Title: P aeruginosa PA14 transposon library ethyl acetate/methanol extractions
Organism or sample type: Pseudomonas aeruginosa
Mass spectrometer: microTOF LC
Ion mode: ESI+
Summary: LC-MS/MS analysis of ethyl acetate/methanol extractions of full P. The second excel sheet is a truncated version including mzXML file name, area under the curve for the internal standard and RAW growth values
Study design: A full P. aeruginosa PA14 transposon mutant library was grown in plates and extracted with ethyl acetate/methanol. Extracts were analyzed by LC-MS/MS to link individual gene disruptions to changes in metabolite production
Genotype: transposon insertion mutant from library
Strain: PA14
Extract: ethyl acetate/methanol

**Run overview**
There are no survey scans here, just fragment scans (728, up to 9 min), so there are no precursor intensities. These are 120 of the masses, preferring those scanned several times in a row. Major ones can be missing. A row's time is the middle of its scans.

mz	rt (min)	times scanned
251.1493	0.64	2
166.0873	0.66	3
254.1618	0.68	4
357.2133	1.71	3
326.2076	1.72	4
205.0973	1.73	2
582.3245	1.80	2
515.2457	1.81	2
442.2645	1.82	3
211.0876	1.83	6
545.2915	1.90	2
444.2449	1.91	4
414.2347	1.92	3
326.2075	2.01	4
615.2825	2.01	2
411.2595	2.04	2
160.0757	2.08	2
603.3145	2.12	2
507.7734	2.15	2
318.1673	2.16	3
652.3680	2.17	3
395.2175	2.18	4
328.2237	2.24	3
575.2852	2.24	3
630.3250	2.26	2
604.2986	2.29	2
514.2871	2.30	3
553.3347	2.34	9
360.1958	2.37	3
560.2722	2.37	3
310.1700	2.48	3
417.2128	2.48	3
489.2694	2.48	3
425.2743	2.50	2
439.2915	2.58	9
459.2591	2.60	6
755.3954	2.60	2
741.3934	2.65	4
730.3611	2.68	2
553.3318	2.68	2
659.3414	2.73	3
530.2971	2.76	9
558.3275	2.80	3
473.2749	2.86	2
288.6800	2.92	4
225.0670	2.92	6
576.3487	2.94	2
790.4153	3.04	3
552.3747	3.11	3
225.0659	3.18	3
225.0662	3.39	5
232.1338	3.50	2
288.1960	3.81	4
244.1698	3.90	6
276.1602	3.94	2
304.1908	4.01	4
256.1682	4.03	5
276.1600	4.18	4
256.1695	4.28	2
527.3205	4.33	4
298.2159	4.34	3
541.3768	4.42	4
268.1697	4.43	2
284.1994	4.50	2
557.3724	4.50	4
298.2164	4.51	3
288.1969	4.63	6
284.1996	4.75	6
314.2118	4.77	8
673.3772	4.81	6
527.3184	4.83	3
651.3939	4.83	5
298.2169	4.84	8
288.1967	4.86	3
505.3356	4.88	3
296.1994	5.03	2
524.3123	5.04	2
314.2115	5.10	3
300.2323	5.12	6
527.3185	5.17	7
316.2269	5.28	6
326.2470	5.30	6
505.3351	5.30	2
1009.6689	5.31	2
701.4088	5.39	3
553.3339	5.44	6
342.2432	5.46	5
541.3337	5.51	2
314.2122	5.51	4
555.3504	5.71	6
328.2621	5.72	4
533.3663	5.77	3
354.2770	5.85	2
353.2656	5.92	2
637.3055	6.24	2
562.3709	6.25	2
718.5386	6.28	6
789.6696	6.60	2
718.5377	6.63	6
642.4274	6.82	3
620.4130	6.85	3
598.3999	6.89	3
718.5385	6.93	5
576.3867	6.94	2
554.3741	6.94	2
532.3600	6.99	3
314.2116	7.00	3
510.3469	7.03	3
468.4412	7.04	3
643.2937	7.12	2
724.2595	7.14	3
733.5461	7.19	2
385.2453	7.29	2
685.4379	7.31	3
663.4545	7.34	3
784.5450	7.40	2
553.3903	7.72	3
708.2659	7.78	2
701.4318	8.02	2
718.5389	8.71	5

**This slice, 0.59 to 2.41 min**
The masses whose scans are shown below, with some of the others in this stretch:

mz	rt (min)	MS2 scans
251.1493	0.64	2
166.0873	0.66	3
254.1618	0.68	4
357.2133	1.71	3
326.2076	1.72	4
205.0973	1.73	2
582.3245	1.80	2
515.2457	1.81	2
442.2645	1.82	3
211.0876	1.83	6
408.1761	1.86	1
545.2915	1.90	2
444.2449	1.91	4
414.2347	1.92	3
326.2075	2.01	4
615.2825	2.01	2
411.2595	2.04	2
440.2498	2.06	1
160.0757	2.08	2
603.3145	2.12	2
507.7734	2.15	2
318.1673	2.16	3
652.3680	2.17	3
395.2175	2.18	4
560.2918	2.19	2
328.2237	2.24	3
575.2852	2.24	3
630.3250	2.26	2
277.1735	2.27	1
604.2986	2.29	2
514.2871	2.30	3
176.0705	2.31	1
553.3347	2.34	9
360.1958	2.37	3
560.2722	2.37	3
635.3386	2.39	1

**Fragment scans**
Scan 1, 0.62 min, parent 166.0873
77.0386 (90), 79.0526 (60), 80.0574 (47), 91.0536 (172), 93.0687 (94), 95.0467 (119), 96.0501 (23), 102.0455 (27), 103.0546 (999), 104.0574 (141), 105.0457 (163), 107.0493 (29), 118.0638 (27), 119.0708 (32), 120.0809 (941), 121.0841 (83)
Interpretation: C9H11NO2, seen as [M+H]+; assigned to Phenylalanine, NC(Cc1ccccc1)C(=O)O. (p = 0.93). Class: Carboxylic acids and derivatives.
Candidates for C9H11NO2 [M+H]+, with the chance of each:
- Phenylalanine, NC(Cc1ccccc1)C(=O)O: 93%
- not listed: 7%

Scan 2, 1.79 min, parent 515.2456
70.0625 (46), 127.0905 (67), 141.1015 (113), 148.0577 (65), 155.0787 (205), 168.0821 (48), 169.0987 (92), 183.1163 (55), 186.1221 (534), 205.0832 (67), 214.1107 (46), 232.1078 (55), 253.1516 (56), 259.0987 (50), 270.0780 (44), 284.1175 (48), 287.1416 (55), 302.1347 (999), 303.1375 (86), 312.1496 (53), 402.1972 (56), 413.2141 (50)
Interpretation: Ion C21H35N6O9+, likely [M+H]+ of C21H34N6O9; structure open. (p = 0.95). Class: Carboxylic acids and derivatives.
Candidates for C21H34N6O9 [M+H]+, with the chance of each:
- CC(C)C(NC(=O)C(N)CC(N)=O)C(=O)N1CCCC1C(=O)NCC(=O)NC(CCC(=O)O)C(=O)O (in silico): 21%
- not listed: 79%

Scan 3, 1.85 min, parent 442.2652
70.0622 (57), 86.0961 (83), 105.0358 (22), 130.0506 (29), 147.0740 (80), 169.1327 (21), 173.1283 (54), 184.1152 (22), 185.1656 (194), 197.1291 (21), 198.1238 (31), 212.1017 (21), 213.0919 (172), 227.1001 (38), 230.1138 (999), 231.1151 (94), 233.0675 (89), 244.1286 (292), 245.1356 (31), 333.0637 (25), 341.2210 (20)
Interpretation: Ion C20H36N5O6+, likely [M+H]+ of C20H35N5O6; structure open. (p = 0.94).
Candidates for C20H35N5O6 [M+H]+, with the chance of each:
- CCC(C)C(N)C(=O)NC(C(=O)N1CCCC1C(=O)NC(CC(N)=O)C(=O)O)C(C)C (in silico): 8%
- CC(C)CC(N)C(=O)NC(C(=O)N1CCCC1C(=O)NC(CC(N)=O)C(=O)O)C(C)C (in silico): 4%
- not listed: 88%

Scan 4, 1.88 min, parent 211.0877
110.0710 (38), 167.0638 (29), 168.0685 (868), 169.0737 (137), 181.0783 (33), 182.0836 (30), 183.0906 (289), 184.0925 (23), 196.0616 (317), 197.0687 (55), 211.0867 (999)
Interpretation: C13H10N2O, seen as [M+H]+; assigned to Pyocyanin, C[n+]1c2ccccc2nc2c([O-])cccc21. (p = 0.90). Class: Diazanaphthalenes.
Candidates for C13H10N2O [M+H]+, with the chance of each:
- Pyocyanin, C[n+]1c2ccccc2nc2c([O-])cccc21: 90%
- not listed: 10%

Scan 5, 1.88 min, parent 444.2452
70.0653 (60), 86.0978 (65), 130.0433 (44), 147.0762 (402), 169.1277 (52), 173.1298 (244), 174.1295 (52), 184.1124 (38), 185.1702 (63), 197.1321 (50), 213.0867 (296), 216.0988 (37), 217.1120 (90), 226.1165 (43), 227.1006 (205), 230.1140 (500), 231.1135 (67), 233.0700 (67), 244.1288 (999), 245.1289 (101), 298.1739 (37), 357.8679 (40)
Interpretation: Ion C19H34N5O7+, likely [M+H]+ of C19H33N5O7; structure open. (p = 0.92).
Candidates for C19H33N5O7 [M+H]+, with the chance of each:
- CCC(C)C(NC(=O)C(N)CO)C(=O)N1CCCC1C(=O)NC(CCC(N)=O)C(=O)O (in silico): 9%
- CC(C)CC(NC(=O)C(N)CO)C(=O)N1CCCC1C(=O)NC(CCC(N)=O)C(=O)O (in silico): 6%
- not listed: 85%

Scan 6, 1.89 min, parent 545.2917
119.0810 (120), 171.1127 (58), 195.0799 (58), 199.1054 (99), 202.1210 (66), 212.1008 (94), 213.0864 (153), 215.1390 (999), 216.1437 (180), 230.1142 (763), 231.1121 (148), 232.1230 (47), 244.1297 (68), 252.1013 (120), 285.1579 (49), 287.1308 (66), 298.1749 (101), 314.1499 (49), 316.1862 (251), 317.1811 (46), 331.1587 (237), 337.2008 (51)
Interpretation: Ion C23H41N6O9+, likely [M+H]+ of C23H40N6O9; structure open. (p = 0.96). Class: Carboxylic acids and derivatives.
Candidates for C23H40N6O9 [M+H]+, with the chance of each:
- CC(C)C(NC(=O)C1CCCN1C(=O)C(NC(=O)C(CCC(N)=O)NC(=O)C(N)C(C)O)C(C)O)C(=O)O (in silico): 22%
- not listed: 78%

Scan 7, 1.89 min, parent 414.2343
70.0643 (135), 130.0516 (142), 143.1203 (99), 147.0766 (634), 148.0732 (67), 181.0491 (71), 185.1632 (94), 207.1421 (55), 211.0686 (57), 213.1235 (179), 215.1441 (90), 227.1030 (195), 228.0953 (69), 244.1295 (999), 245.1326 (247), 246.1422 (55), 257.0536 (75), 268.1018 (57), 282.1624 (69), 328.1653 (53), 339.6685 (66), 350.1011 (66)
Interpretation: Ion C18H32N5O6+, likely [M+H]+ of C18H31N5O6; structure open. (p = 0.91). Class: Polypeptides.
Candidates for C18H31N5O6 [M+H]+, with the chance of each:
- CCC(C)C(NC(=O)CN)C(=O)N1CCCC1C(=O)NC(CCC(N)=O)C(=O)O (in silico): 11%
- CC(C)CC(NC(=O)CN)C(=O)N1CCCC1C(=O)NC(CCC(N)=O)C(=O)O (in silico): 10%
- not listed: 79%

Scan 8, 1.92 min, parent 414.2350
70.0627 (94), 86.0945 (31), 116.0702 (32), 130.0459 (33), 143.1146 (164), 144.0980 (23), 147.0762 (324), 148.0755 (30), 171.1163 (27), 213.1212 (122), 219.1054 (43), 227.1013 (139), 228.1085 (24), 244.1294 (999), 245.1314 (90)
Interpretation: Ion C18H32N5O6+, likely [M+H]+ of C18H31N5O6; structure open. (p = 0.96). Class: Polypeptides.
Candidates for C18H31N5O6 [M+H]+, with the chance of each:
- CCC(C)C(NC(=O)CN)C(=O)N1CCCC1C(=O)NC(CCC(N)=O)C(=O)O (in silico): 11%
- CC(C)CC(NC(=O)CN)C(=O)N1CCCC1C(=O)NC(CCC(N)=O)C(=O)O (in silico): 5%
- not listed: 84%

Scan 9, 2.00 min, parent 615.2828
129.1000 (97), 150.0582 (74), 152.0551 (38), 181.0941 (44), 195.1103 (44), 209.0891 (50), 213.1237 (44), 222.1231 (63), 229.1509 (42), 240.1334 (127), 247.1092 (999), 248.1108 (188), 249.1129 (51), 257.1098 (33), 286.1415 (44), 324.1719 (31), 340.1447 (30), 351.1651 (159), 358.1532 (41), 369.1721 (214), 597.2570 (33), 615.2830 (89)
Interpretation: Ion C26H43N6O9S+, likely [M+H]+ of C26H42N6O9S; structure open. (p = 0.91). Class: Polypeptides.
Candidates for C26H42N6O9S [M+H]+, with the chance of each:
- CSCCC(NC(=O)C1CCCN1C(=O)C(CCC(=O)O)NC(=O)C(CCCCN)NC(=O)C1CCC(=O)N1)C(=O)O (in silico): 23%
- not listed: 77%

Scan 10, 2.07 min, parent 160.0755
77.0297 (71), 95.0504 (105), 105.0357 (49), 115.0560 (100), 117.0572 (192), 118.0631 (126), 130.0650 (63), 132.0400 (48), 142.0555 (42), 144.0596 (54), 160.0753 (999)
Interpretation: Ion C10H10NO+, likely [M+H]+ of C10H9NO; structure open. (p = 0.96).
Candidates for C10H9NO [M+H]+, with the chance of each:
- Hydroxymethylquinoline, Cc1cc(O)c2ccccc2n1: 16%
- 4-phenyl-2H-1,3-oxazine, C1=CC(c2ccccc2)=NCO1: 4%
- not listed: 80%

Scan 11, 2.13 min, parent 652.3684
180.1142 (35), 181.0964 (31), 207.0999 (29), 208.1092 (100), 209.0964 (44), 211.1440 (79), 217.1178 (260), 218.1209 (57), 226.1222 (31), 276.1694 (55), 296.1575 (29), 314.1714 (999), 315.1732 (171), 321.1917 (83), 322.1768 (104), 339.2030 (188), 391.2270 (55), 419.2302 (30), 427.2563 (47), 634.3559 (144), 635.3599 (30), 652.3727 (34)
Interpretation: Ion C30H50N7O9+, likely [M+H]+ of C30H49N7O9; structure open. (p = 0.95). Class: Polypeptides.
Candidates for C30H49N7O9 [M+H]+, with the chance of each:
- CC(C)CC(NC(=O)C1CCCN1C(=O)C(N)CCC(N)=O)C(=O)N1CCCC1C(=O)N1CCCC1C(=O)NC(C(=O)O)C(C)O (in silico): 16%
- not listed: 84%

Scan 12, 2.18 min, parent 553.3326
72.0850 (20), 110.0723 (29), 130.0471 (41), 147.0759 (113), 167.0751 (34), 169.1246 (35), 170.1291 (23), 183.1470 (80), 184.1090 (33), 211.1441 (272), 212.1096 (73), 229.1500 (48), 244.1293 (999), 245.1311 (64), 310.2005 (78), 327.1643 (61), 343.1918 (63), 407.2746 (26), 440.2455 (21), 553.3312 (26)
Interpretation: Ion C26H45N6O7+, likely [M+H]+ of C26H44N6O7; structure open. (p = 0.95)

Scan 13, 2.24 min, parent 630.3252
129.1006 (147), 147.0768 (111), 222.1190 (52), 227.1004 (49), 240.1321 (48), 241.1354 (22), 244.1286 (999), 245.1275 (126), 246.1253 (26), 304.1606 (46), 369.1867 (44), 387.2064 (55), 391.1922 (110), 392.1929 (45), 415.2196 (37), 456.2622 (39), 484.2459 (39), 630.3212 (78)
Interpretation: Ion C30H44N7O8+, likely [M+H]+ of C30H43N7O8; structure open. (p = 0.92). Class: Polypeptides.
Candidates for C30H43N7O8 [M+H]+, with the chance of each:
- NCCCCC(NC(=O)C1CCC(=O)N1)C(=O)NC(Cc1ccccc1)C(=O)N1CCCC1C(=O)NC(CCC(N)=O)C(=O)O (in silico): 23%
- not listed: 77%

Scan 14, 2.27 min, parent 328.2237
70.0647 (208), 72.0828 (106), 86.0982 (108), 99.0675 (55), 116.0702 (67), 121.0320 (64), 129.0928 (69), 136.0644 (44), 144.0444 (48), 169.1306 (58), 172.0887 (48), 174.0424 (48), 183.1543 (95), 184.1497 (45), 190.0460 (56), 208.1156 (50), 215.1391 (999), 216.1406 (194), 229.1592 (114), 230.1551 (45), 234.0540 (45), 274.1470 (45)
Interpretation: Composition C16H30N3O4+; not identified further. (p = 0.90).
Candidates for C16H29N3O4 [M+H]+, with the chance of each:
- Ile-Pro-Val, CCC(C)C(N)C(=O)N1CCCC1C(=O)NC(C(=O)O)C(C)C: 8%
- Ile-Val-Pro, CCC(C)C(N)C(=O)NC(C(=O)N1CCCC1C(=O)O)C(C)C: 5%
- Leu-Val-Pro, CC(C)CC(N)C(=O)NC(C(=O)N1CCCC1C(=O)O)C(C)C: 3%
- Leu-Pro-Val, CC(C)CC(N)C(=O)N1CCCC1C(=O)NC(C(=O)O)C(C)C: 3%
- not listed: 81%

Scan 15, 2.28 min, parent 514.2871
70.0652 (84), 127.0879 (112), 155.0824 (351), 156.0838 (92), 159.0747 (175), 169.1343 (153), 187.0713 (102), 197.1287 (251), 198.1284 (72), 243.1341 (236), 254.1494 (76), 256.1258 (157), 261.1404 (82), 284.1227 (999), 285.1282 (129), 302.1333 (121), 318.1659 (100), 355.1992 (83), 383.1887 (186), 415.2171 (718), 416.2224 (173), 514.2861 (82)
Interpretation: Ion C23H40N5O8+, likely [M+H]+ of C23H39N5O8; structure open. (p = 0.95)

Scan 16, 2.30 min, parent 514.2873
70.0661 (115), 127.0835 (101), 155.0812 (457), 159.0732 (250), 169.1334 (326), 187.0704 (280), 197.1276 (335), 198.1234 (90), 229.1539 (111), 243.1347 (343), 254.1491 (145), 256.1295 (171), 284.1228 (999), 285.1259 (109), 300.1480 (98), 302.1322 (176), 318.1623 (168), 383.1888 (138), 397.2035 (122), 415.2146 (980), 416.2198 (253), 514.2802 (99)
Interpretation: Ion C23H40N5O8+, likely [M+H]+ of C23H39N5O8; structure open. (p = 0.94)

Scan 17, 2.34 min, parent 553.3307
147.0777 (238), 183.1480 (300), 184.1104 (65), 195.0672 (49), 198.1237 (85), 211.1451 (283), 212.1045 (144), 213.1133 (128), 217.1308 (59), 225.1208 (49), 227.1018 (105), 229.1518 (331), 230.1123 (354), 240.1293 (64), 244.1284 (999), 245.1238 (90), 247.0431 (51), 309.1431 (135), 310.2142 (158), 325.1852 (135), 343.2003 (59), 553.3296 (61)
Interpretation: Ion C26H45N6O7+, likely [M+H]+ of C26H44N6O7; structure open. (p = 0.95).
Candidates for C26H44N6O7 [M+H]+, with the chance of each:
- CC(C)CC(N)C(=O)N1CCCC1C(=O)NC(C(=O)N1CCCC1C(=O)NC(CCC(N)=O)C(=O)O)C(C)C: 48%
- CCC(C)C(N)C(=O)N1CCCC1C(=O)NC(C(=O)N1CCCC1C(=O)NC(CCC(N)=O)C(=O)O)C(C)C (in silico): 6%
- not listed: 46%

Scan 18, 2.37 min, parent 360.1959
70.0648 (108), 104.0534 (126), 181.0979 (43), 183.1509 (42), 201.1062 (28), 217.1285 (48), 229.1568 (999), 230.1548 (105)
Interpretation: Composition C16H30N3O4S+; not identified further. Possibly formed in the source. (p = 0.94)

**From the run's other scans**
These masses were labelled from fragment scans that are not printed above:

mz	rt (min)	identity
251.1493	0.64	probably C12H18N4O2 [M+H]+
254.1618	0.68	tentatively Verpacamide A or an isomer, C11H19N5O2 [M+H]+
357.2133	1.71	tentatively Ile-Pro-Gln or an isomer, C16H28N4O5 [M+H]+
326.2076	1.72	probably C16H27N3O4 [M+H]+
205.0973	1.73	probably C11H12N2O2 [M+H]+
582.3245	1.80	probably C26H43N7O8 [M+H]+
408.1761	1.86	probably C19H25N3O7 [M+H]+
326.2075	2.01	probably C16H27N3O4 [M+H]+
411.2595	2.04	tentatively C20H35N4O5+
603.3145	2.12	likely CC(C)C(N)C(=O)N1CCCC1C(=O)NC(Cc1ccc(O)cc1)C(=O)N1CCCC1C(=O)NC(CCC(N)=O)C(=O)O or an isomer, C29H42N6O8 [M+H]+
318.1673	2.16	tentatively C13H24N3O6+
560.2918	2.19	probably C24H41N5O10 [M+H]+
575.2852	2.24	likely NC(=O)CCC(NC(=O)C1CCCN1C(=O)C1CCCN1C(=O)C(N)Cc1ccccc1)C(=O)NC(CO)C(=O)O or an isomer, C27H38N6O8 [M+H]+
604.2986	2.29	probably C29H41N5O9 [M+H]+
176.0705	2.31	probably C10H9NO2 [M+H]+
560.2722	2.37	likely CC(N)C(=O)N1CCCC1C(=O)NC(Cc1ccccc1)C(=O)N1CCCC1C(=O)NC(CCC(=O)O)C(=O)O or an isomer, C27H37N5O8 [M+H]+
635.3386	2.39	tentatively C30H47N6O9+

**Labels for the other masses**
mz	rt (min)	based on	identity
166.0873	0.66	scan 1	Phenylalanine, C9H11NO2 [M+H]+
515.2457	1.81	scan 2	probably C21H34N6O9 [M+H]+
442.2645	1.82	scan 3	probably C20H35N5O6 [M+H]+
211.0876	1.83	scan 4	Pyocyanin, C13H10N2O [M+H]+
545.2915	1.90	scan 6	probably C23H40N6O9 [M+H]+
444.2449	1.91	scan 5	probably C19H33N5O7 [M+H]+
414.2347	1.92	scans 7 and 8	probably C18H31N5O6 [M+H]+
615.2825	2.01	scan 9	probably C26H42N6O9S [M+H]+
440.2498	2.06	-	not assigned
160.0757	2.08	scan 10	probably C10H9NO [M+H]+
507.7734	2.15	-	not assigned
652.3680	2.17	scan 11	probably C30H49N7O9 [M+H]+
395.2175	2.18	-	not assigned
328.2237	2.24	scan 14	C16H30N3O4+
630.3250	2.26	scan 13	probably C30H43N7O8 [M+H]+
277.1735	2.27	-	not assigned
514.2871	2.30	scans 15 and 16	probably C23H39N5O8 [M+H]+
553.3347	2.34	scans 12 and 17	probably C26H44N6O7 [M+H]+
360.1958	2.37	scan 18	C16H30N3O4S+